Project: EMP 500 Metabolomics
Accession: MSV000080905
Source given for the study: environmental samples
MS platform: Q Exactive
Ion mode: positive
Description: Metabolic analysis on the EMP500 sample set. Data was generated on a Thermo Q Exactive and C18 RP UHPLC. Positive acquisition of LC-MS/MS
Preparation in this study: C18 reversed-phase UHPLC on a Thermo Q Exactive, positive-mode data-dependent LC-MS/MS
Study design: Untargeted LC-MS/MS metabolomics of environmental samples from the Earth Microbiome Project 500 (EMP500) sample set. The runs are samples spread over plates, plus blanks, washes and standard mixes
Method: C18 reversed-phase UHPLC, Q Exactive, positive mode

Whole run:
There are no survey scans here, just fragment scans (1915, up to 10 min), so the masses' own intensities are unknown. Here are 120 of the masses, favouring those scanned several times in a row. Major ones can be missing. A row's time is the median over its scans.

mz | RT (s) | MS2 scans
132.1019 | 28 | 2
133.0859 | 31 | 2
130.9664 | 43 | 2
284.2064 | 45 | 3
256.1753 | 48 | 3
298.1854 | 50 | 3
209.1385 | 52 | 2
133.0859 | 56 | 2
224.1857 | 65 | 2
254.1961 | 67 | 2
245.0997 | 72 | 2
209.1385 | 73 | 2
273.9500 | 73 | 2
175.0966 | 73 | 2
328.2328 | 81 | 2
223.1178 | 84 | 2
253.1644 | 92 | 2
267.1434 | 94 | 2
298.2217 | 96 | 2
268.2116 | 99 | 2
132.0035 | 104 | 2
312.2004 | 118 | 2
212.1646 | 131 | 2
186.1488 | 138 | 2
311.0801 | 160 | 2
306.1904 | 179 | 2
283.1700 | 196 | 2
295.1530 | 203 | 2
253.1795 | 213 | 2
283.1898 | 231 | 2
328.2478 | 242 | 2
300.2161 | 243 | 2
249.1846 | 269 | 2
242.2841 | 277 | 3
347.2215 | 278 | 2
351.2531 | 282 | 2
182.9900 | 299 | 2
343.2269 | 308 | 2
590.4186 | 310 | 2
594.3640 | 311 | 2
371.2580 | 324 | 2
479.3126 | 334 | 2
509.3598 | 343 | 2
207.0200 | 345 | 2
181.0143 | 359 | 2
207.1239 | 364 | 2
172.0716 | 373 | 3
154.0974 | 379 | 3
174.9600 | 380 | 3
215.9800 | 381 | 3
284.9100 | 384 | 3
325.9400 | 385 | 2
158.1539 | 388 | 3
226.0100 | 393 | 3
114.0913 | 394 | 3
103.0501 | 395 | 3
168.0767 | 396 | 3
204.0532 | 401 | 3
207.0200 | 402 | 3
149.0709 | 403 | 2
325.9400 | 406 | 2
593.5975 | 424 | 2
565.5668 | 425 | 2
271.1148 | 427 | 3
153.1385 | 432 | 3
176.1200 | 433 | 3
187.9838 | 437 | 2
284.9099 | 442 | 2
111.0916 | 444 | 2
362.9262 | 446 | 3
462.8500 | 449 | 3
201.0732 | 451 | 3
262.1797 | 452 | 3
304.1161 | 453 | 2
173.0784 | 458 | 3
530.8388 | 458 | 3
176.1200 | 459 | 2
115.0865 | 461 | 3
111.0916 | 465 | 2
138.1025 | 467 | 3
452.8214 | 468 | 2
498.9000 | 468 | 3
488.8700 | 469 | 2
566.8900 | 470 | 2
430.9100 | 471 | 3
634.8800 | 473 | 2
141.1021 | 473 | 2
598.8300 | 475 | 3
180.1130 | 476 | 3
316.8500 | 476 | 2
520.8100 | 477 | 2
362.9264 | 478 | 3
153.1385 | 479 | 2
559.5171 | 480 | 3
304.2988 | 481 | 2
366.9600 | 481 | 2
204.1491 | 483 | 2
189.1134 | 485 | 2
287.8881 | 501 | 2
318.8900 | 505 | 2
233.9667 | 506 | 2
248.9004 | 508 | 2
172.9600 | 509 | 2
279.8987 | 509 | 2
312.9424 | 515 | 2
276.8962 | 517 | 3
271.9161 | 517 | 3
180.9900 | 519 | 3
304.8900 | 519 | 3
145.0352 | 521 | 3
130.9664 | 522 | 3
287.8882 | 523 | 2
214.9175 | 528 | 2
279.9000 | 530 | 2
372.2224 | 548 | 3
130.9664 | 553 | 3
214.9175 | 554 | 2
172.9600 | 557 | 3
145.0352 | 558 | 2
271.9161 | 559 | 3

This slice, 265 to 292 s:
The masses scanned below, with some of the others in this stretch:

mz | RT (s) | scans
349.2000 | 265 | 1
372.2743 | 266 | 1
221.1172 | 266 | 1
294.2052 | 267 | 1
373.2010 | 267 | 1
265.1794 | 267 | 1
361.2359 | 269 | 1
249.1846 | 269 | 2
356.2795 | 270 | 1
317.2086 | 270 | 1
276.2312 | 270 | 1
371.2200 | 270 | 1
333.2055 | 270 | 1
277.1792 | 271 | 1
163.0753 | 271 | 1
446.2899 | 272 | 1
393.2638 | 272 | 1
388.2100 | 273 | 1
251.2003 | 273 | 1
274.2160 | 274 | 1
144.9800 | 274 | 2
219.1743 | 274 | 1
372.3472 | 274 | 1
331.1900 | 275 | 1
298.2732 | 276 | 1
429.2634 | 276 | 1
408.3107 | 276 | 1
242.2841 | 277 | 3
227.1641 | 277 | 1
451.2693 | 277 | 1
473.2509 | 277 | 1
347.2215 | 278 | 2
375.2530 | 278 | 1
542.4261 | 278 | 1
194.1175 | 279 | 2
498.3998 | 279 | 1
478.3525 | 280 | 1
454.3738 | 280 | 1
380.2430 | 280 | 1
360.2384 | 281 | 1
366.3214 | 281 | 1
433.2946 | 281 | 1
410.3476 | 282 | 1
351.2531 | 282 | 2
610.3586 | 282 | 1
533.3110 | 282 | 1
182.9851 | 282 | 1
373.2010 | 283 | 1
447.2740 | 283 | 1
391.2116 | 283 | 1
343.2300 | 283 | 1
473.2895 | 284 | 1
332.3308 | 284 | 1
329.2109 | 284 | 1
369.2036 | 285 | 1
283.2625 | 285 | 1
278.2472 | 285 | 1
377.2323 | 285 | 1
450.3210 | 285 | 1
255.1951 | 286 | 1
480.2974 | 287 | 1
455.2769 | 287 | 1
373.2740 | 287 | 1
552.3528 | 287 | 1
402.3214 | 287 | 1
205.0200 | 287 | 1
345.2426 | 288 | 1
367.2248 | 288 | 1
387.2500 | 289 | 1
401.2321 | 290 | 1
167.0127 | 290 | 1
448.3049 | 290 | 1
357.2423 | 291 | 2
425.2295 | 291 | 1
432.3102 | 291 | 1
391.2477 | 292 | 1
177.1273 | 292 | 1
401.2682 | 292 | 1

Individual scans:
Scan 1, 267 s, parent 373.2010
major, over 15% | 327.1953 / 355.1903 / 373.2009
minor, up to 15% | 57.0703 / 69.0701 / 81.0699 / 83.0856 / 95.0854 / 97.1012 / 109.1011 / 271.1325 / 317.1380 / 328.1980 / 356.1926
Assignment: Composition C22H29O5+; not identified further.
Assigned peaks: 57.0703 C4H9+; 69.0701 C5H9+; 81.0699 C6H9+; 83.0856 C6H11+; 95.0854 C7H11+; 97.1012 C7H13+; 109.1011 C8H13+; 271.1325 C17H19O3+; 317.1380 C18H21O5+ (C4H8 lost); 327.1953 C21H27O3+ (CH2O2 lost); 355.1903 C22H27O4+ (H2O lost); 373.2009 C22H29O5+ (precursor)

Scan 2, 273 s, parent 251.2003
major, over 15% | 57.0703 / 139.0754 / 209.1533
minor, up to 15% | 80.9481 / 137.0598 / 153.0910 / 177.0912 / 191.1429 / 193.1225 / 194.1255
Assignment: Ion C16H27O2+, likely [M+H]+ of C16H26O2; structure open.
Assigned peaks: 57.0703 C4H9+; 137.0598 C8H9O2+; 139.0754 C8H11O2+; 153.0910 C9H13O2+ (C7H14 lost); 191.1429 C13H19O+ (C3H8O lost); 193.1225 C12H17O2+ (C4H10 lost); 209.1533 C13H21O2+ (C3H6 lost)
Ranked candidates for C16H26O2 [M+H]+: 31% 1,4-ditert-butyl-2,5-dimethoxybenzene, COc1cc(C(C)(C)C)c(OC)cc1C(C)(C)C; 69% not listed

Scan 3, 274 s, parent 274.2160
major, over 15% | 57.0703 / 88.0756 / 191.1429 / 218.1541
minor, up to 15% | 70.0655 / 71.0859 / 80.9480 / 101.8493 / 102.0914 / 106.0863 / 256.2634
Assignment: Composition C18H28NO+; not identified further.
Assigned peaks: 57.0703 C4H9+; 70.0655 C4H8N+; 71.0859 C5H11+; 88.0756 C4H10NO+; 102.0914 C5H12NO+; 191.1429 C13H19O+ (C5H9N lost); 218.1541 C14H20NO+ (C4H8 lost)

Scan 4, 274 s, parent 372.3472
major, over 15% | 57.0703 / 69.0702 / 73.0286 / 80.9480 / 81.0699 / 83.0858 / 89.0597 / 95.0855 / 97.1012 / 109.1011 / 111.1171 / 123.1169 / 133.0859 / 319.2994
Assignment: Composition C22H46NO3+; not identified further.
Assigned peaks: 57.0703 C4H9+; 69.0702 C5H9+; 73.0286 C3H5O2+; 81.0699 C6H9+; 83.0858 C6H11+; 95.0855 C7H11+; 97.1012 C7H13+; 109.1011 C8H13+; 111.1171 C8H15+; 123.1169 C9H15+; 319.2994 C22H39O+ (2 H2O + NH3 lost)

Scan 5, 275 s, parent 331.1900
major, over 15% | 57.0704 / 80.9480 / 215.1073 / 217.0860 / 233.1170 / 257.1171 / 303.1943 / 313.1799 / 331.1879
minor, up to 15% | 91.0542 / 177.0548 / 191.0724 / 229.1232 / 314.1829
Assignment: Ion C20H27O4+, likely [M+H]+ of C20H26O4; structure open.
Assigned peaks: 57.0704 C4H9+; 91.0542 C7H7+; 177.0548 C10H9O3+; 215.1073 C14H15O2+; 217.0860 C13H13O3+; 229.1232 C15H17O2+; 233.1170 C14H17O3+ (C6H10O lost); 257.1171 C16H17O3+ (C4H10O lost); 303.1943 C19H27O3+ (CO lost); 313.1799 C20H25O3+ (H2O lost); 331.1879 C20H27O4+ (precursor)

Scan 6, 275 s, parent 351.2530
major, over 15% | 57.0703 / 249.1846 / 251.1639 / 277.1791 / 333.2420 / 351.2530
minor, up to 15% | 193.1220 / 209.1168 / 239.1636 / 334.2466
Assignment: Composition C21H35O4+; not identified further.
Assigned peaks: 57.0703 C4H9+; 193.1220 C12H17O2+; 209.1168 C12H17O3+; 239.1636 C14H23O3+; 249.1846 C16H25O2+; 251.1639 C15H23O3+; 277.1791 C17H25O3+ (C4H10O lost); 333.2420 C21H33O3+ (H2O lost); 351.2530 C21H35O4+ (precursor)

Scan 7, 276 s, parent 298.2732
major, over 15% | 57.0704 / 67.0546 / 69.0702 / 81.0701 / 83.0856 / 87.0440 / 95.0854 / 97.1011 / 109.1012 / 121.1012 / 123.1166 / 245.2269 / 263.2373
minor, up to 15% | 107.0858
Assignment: Composition C18H36NO2+; not identified further.
Assigned peaks: 57.0704 C4H9+; 67.0546 C5H7+; 69.0702 C5H9+; 81.0701 C6H9+; 83.0856 C6H11+; 87.0440 C4H7O2+; 95.0854 C7H11+; 97.1011 C7H13+; 107.0858 C8H11+; 109.1012 C8H13+; 121.1012 C9H13+; 123.1166 C9H15+; 245.2269 C18H29+ (2 H2O + NH3 lost); 263.2373 C18H31O+ (H2O + NH3 lost)

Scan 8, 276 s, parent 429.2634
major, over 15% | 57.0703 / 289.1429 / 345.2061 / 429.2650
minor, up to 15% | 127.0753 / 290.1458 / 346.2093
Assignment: Composition C26H37O5+; not identified further.
Assigned peaks: 57.0703 C4H9+; 127.0753 C7H11O2+; 289.1429 C17H21O4+; 345.2061 C21H29O4+ (C5H8O lost); 429.2650 C26H37O5+ (precursor)

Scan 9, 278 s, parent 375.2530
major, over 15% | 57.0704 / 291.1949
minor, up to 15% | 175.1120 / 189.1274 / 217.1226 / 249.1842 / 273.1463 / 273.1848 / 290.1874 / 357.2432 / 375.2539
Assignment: Composition C23H35O4+; not identified further.
Assigned peaks: 57.0704 C4H9+; 175.1120 C12H15O+; 189.1274 C13H17O+; 217.1226 C14H17O2+; 249.1842 C16H25O2+; 273.1848 C18H25O2+; 291.1949 C18H27O3+ (C5H8O lost); 357.2432 C23H33O3+ (H2O lost); 375.2539 C23H35O4+ (precursor)

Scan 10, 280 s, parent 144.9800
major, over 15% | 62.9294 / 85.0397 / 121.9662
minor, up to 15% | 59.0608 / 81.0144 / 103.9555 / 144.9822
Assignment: Not annotated.

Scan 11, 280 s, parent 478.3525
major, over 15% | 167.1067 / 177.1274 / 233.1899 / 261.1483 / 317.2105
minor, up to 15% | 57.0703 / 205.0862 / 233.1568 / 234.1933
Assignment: Ion C28H48NO5+, likely [M+NH4]+ of C28H44O5; structure open.
Assigned peaks: 57.0703 C4H9+; 167.1067 C10H15O2+; 177.1274 C12H17O+; 205.0862 C12H13O3+; 233.1899 C16H25O+; 261.1483 C16H21O3+; 317.2105 C20H29O3+

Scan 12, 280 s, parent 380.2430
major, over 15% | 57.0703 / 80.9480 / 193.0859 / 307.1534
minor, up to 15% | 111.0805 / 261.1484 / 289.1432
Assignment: Ion C21H34NO5+, likely [M+NH4]+ of C21H30O5; structure open.
Assigned peaks: 57.0703 C4H9+; 111.0805 C7H11O+; 193.0859 C11H13O3+; 261.1484 C16H21O3+; 307.1534 C17H23O5+ (C4H11N lost)

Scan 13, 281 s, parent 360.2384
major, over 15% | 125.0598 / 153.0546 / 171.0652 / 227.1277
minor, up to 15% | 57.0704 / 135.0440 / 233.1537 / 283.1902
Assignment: Ion C18H34NO6+, likely [M+NH4]+ of C18H30O6; structure open.
Assigned peaks: 57.0704 C4H9+; 125.0598 C7H9O2+; 135.0440 C8H7O2+; 153.0546 C8H9O3+; 171.0652 C8H11O4+; 227.1277 C12H19O4+; 233.1537 C15H21O2+; 283.1902 C16H27O4+ (C2H7NO2 lost)

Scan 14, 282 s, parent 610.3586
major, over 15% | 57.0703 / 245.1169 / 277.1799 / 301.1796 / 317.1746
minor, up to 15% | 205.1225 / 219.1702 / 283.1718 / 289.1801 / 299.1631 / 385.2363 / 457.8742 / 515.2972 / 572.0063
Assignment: Ion C32H52NO10+, likely [M+NH4]+ of C32H48O10; structure open.
Assigned peaks: 57.0703 C4H9+; 205.1225 C13H17O2+; 245.1169 C15H17O3+; 277.1799 C17H25O3+; 289.1801 C18H25O3+; 299.1631 C19H23O3+; 301.1796 C19H25O3+; 317.1746 C19H25O4+; 385.2363 C24H33O4+

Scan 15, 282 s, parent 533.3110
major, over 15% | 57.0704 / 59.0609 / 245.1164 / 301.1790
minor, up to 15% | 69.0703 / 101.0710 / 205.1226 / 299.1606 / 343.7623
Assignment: Ion C30H45O8+, likely [M+H]+ of C30H44O8; structure open.
Assigned peaks: 57.0704 C4H9+; 69.0703 C5H9+; 205.1226 C13H17O2+; 245.1164 C15H17O3+; 301.1790 C19H25O3+

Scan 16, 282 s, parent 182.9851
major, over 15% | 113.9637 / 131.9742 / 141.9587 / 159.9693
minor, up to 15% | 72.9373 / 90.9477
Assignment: Likely inorganic or metal-containing ion.

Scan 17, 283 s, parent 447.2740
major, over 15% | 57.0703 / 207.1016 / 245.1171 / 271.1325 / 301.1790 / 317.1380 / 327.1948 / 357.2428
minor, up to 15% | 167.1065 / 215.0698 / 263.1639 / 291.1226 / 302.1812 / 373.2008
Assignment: Ion formula probably C26H39O6+.
Assigned peaks: 57.0703 C4H9+; 167.1065 C10H15O2+; 207.1016 C12H15O3+; 215.0698 C13H11O3+; 245.1171 C15H17O3+; 263.1639 C16H23O3+; 271.1325 C17H19O3+; 291.1226 C16H19O5+; 301.1790 C19H25O3+; 317.1380 C18H21O5+; 327.1948 C21H27O3+; 357.2428 C23H33O3+ (C3H6O3 lost); 373.2008 C22H29O5+ (C4H10O lost)

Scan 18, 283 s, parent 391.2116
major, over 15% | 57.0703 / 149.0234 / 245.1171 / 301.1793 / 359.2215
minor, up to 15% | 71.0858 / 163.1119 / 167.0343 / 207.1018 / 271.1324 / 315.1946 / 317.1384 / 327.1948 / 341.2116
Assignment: Ion C22H31O6+, likely [M+H]+ of C22H30O6; structure open.
Assigned peaks: 57.0703 C4H9+; 71.0858 C5H11+; 149.0234 C8H5O3+; 163.1119 C11H15O+; 167.0343 C8H7O4+; 207.1018 C12H15O3+; 245.1171 C15H17O3+; 271.1324 C17H19O3+; 301.1793 C19H25O3+ (C3H6O3 lost); 315.1946 C20H27O3+ (C2H4O3 lost); 317.1384 C18H21O5+ (C4H10O lost); 327.1948 C21H27O3+ (CH2O2 + H2O lost)

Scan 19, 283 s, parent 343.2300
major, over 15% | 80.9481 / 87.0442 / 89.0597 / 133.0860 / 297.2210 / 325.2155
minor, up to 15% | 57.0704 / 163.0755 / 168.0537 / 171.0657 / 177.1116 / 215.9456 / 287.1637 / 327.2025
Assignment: Small ions: 133.0860 C6H13O3+, 89.0597 C4H9O2+, 87.0442 C4H7O2+, 57.0704 C4H9+. Possible markers: 133.0860 (polyethylene glycol unit), 89.0597 (polyethylene glycol unit).

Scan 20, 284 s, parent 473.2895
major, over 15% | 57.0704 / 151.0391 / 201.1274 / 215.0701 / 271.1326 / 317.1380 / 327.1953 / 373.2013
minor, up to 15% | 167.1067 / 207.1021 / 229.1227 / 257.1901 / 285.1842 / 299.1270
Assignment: Ion C28H41O6+, likely [M+H]+ of C28H40O6; structure open.
Assigned peaks: 57.0704 C4H9+; 151.0391 C8H7O3+; 167.1067 C10H15O2+; 201.1274 C14H17O+; 207.1021 C12H15O3+; 215.0701 C13H11O3+; 229.1227 C15H17O2+; 257.1901 C18H25O+; 271.1326 C17H19O3+; 285.1842 C19H25O2+; 299.1270 C18H19O4+; 317.1380 C18H21O5+; 327.1953 C21H27O3+; 373.2013 C22H29O5+

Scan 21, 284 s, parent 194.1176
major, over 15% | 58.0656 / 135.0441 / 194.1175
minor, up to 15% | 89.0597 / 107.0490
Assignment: Ion C11H16NO2+, likely [M]+ of C11H16NO2; structure open.
Assigned peaks: 58.0656 C3H8N+; 107.0490 C7H7O+ (C4H9NO lost); 135.0441 C8H7O2+ (C3H9N lost); 194.1175 C11H16NO2+ (precursor)
Ranked candidates for C11H16NO2 [M]+: 57% (4-carboxyphenyl)methyl-trimethylazanium, C[N+](C)(C)Cc1ccc(C(=O)O)cc1; 6% (3-carboxyphenyl)methyl-trimethylazanium, C[N+](C)(C)Cc1cccc(C(=O)O)c1; 37% not listed

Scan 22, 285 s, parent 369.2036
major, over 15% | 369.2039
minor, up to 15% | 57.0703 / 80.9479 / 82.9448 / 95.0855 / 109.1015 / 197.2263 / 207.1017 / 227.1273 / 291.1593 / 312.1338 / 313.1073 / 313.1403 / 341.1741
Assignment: Ion formula probably C21H30NaO4+.
Assigned peaks: 57.0703 C4H9+; 95.0855 C7H11+; 109.1015 C8H13+; 207.1017 C12H15O3+; 227.1273 C12H19O4+; 291.1593 C17H23O4+ (C4H7Na lost); 312.1338 C17H21NaO4+•; 313.1403 C17H22NaO4+ (C4H8 lost); 369.2039 C21H30NaO4+ (precursor)

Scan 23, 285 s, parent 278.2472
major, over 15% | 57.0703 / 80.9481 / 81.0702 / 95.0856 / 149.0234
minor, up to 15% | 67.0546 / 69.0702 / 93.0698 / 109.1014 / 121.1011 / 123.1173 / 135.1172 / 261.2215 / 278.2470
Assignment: Ion formula probably C18H32NO+. Much of the strong signal is not assigned to this ion.

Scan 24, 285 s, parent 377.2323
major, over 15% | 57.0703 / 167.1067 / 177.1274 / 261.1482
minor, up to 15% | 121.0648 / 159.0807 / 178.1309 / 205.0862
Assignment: Ion C22H33O5+, likely [M+H]+ of C22H32O5; structure open.
Assigned peaks: 57.0703 C4H9+; 121.0648 C8H9O+; 159.0807 C11H11O+; 167.1067 C10H15O2+; 177.1274 C12H17O+; 205.0862 C12H13O3+; 261.1482 C16H21O3+

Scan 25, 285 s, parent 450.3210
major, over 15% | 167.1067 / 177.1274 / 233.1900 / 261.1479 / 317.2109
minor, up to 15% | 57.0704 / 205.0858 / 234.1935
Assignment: Composition C26H44NO5+; not identified further.
Assigned peaks: 57.0704 C4H9+; 167.1067 C10H15O2+; 177.1274 C12H17O+; 205.0858 C12H13O3+; 233.1900 C16H25O+; 261.1479 C16H21O3+; 317.2109 C20H29O3+

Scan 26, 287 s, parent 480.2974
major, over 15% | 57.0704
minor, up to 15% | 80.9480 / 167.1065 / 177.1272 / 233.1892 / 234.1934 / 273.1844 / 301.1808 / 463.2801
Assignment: Ion formula probably C26H42NO7+. A better scan would help confirm this.
Assigned peaks: 57.0704 C4H9+; 167.1065 C10H15O2+; 177.1272 C12H17O+; 233.1892 C16H25O+; 273.1844 C18H25O2+; 301.1808 C19H25O3+

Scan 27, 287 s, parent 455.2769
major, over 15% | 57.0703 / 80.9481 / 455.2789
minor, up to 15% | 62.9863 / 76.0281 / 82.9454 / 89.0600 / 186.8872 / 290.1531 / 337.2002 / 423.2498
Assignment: Ion formula probably C28H39O5+. Another ion of the same compound would help confirm this.
Assigned peaks: 57.0703 C4H9+; 337.2002 C19H29O5+; 455.2789 C28H39O5+ (precursor)

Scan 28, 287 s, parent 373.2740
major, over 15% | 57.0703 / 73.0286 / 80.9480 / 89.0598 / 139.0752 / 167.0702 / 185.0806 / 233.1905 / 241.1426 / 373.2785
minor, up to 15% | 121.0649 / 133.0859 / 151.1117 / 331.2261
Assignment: Ion formula probably C24H37O3+.
Assigned peaks: 57.0703 C4H9+; 73.0286 C3H5O2+; 121.0649 C8H9O+; 139.0752 C8H11O2+; 151.1117 C10H15O+; 167.0702 C9H11O3+; 233.1905 C16H25O+; 331.2261 C21H31O3+ (C3H6 lost)

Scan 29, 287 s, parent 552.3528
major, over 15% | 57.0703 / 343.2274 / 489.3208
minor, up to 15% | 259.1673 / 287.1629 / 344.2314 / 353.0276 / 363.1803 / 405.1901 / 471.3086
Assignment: Ion formula probably C30H50NO8+. A better scan would help confirm this.
Assigned peaks: 57.0703 C4H9+; 287.1629 C18H23O3+; 343.2274 C22H31O3+; 363.1803 C20H27O6+; 471.3086 C29H43O5+; 489.3208 C29H45O6+ (CH5NO2 lost)

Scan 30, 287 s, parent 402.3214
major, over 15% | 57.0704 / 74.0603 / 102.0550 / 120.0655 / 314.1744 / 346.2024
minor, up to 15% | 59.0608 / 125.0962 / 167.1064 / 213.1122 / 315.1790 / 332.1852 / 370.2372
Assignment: Ion formula probably C22H44NO5+. Much of the strong signal is not assigned to this ion.

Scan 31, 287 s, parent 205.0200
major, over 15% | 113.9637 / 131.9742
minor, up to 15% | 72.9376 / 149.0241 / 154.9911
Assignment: Likely inorganic or metal-containing ion.

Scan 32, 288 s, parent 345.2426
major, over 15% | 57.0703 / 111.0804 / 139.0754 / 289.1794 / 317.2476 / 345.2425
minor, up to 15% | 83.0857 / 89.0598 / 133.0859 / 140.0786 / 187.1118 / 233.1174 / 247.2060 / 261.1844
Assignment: Ion C22H33O3+, likely [M+H]+ of C22H32O3; structure open.
Assigned peaks: 57.0703 C4H9+; 83.0857 C6H11+; 111.0804 C7H11O+; 139.0754 C8H11O2+; 187.1118 C13H15O+; 233.1174 C14H17O3+; 247.2060 C17H27O+ (C5H6O2 lost); 261.1844 C17H25O2+ (C5H8O lost); 289.1794 C18H25O3+ (C4H8 lost); 317.2476 C21H33O2+ (CO lost); 345.2425 C22H33O3+ (precursor)

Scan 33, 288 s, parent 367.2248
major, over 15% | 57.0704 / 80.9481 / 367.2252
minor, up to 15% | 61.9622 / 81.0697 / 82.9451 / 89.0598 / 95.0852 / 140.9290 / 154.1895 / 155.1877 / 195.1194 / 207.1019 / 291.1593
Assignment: Elutes with scan 32, and together they fit one molecule, C22H32O3, as [M+H]+ there and [M+Na]+ here. The ion is then C22H32NaO3+.

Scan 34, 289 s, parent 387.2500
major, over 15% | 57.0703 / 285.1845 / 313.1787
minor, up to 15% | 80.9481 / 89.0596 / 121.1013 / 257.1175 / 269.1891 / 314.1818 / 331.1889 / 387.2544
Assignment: Ion C24H35O4+, likely [M+H]+ of C24H34O4; structure open.
Assigned peaks: 57.0703 C4H9+; 121.1013 C9H13+; 257.1175 C16H17O3+; 269.1891 C19H25O+; 285.1845 C19H25O2+; 313.1787 C20H25O3+ (C4H10O lost); 331.1889 C20H27O4+ (C4H8 lost); 387.2544 C24H35O4+ (precursor)

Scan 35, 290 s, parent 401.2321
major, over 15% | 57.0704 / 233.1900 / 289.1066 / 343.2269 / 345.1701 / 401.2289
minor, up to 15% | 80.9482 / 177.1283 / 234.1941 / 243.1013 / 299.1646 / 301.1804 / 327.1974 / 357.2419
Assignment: Ion formula probably C24H33O5+.
Assigned peaks: 57.0704 C4H9+; 177.1283 C12H17O+; 233.1900 C16H25O+; 243.1013 C15H15O3+; 289.1066 C16H17O5+; 299.1646 C19H23O3+; 301.1804 C19H25O3+; 343.2269 C22H31O3+ (C2H2O2 lost); 345.1701 C20H25O5+ (C4H8 lost); 357.2419 C23H33O3+ (CO2 lost); 401.2289 C24H33O5+ (precursor)
Ranked candidates for C24H32O5 [M+H]+: 11% Mammea C/BB, (-)-, CCCCCc1cc(=O)oc2c(C(=O)C(C)CC)c(O)c(CC=C(C)C)c(O)c12; 3% Mammea C/AA, CCCCCc1cc(=O)oc2c(CC=C(C)C)c(O)c(C(=O)CC(C)C)c(O)c12; 86% not listed

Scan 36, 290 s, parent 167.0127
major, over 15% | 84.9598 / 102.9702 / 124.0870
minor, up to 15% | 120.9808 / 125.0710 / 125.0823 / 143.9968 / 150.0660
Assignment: Reads as calcium adduct ion (CaC5H7N2O2+).

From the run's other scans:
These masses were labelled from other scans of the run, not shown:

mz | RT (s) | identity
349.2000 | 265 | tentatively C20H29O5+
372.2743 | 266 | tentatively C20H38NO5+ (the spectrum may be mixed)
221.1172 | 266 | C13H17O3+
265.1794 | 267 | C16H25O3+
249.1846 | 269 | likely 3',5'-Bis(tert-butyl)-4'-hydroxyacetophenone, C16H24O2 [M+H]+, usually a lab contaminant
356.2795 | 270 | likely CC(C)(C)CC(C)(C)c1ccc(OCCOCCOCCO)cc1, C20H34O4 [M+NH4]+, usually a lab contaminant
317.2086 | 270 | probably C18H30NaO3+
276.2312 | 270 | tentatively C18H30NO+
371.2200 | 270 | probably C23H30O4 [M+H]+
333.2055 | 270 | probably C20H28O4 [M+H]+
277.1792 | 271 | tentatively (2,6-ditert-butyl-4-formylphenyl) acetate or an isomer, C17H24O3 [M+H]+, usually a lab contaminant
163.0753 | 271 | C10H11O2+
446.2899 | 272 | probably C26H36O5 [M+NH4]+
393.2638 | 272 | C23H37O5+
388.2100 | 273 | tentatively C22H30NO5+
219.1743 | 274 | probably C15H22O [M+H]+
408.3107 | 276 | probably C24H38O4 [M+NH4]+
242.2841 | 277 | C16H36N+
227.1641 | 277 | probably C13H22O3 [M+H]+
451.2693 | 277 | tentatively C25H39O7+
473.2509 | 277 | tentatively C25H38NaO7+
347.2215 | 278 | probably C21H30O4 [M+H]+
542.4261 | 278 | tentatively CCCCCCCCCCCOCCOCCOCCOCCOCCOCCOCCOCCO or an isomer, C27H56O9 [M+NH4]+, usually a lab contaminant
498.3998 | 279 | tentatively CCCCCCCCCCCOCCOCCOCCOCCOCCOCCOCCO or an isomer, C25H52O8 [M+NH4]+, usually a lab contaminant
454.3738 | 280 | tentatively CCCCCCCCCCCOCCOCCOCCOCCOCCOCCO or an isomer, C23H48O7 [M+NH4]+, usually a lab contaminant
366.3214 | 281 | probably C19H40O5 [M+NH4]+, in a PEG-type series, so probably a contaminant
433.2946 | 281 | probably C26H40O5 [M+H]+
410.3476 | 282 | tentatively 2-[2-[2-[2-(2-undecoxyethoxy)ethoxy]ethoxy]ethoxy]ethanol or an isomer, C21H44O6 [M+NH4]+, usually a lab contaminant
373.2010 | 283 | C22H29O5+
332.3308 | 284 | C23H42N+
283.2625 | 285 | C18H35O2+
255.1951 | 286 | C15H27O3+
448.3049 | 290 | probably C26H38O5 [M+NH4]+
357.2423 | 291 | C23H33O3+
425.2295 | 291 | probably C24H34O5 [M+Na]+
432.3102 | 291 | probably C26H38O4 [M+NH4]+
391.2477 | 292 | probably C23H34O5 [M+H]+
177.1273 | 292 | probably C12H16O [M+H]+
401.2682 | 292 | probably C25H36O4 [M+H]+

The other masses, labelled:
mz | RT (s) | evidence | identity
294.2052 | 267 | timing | probably [M+NH4]+ of the molecule that gives 277.1792 (tentatively (2,6-ditert-butyl-4-formylphenyl) acetate or an isomer), usually a lab contaminant
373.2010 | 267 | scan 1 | C22H29O5+
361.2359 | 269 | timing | probably [M+Na]+ of the molecule that gives 356.2795 (likely CC(C)(C)CC(C)(C)c1ccc(OCCOCCOCCO)cc1), usually a lab contaminant
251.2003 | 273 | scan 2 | probably C16H26O2 [M+H]+
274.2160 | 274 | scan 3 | C18H28NO+
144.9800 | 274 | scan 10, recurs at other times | no label (perhaps background, or a peak's tail)
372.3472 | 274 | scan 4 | C22H46NO3+
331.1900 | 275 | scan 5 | probably C20H26O4 [M+H]+
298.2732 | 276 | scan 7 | C18H36NO2+
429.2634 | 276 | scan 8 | C26H37O5+
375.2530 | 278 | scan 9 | C23H35O4+
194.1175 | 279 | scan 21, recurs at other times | probably C11H16NO2 [M]+ (perhaps background, or a peak's tail)
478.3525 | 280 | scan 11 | probably C28H44O5 [M+NH4]+
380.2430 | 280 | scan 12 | probably C21H30O5 [M+NH4]+
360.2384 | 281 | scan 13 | probably C18H30O6 [M+NH4]+
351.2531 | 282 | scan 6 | C21H35O4+
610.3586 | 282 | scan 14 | probably C32H48O10 [M+NH4]+
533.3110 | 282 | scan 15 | probably C30H44O8 [M+H]+
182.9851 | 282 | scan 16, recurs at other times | probably an inorganic or metal-containing ion (perhaps background, or a peak's tail)
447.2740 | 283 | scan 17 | tentatively C26H39O6+
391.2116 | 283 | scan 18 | probably C22H30O6 [M+H]+
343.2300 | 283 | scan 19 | no label
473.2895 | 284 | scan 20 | probably C28H40O6 [M+H]+
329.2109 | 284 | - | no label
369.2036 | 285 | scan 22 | tentatively C21H30NaO4+
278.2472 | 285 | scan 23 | tentatively C18H32NO+ (the spectrum may be mixed)
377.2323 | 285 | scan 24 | probably C22H32O5 [M+H]+
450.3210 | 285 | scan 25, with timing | probably [M+NH4]+ of the molecule that gives 433.2946 (C26H40O5)
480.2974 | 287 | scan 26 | tentatively C26H42NO7+
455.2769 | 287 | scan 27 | tentatively C28H39O5+
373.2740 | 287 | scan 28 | tentatively C24H37O3+
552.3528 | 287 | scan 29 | tentatively C30H50NO8+
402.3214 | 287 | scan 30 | tentatively C22H44NO5+ (the spectrum may be mixed)
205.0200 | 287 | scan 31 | probably an inorganic or metal-containing ion
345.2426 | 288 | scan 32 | probably C22H32O3 [M+H]+
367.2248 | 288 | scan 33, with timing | probably [M+Na]+ of the molecule that gives 345.2426 (C22H32O3)
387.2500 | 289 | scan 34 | probably C24H34O4 [M+H]+
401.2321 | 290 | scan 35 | tentatively C24H33O5+
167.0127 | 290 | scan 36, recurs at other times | probably a calcium adduct ion (perhaps background, or a peak's tail)

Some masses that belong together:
- At 270 s, 2 masses probably come from one molecule, likely CC(C)(C)CC(C)(C)c1ccc(OCCOCCOCCO)cc1 (C20H34O4), usually a lab contaminant: 356.2795 [M+NH4]+ and 361.2359 [M+Na]+.
- At 271 s, 2 masses probably come from one molecule, tentatively (2,6-ditert-butyl-4-formylphenyl) acetate or an isomer (C17H24O3), usually a lab contaminant: 277.1792 [M+H]+ and 294.2052 [M+NH4]+.
- At 281 s, 2 masses probably come from one molecule, C26H40O5: 433.2946 [M+H]+ and 450.3210 [M+NH4]+.
- At 288 s, 2 masses probably come from one molecule, C22H32O3: 345.2426 [M+H]+ and 367.2248 [M+Na]+.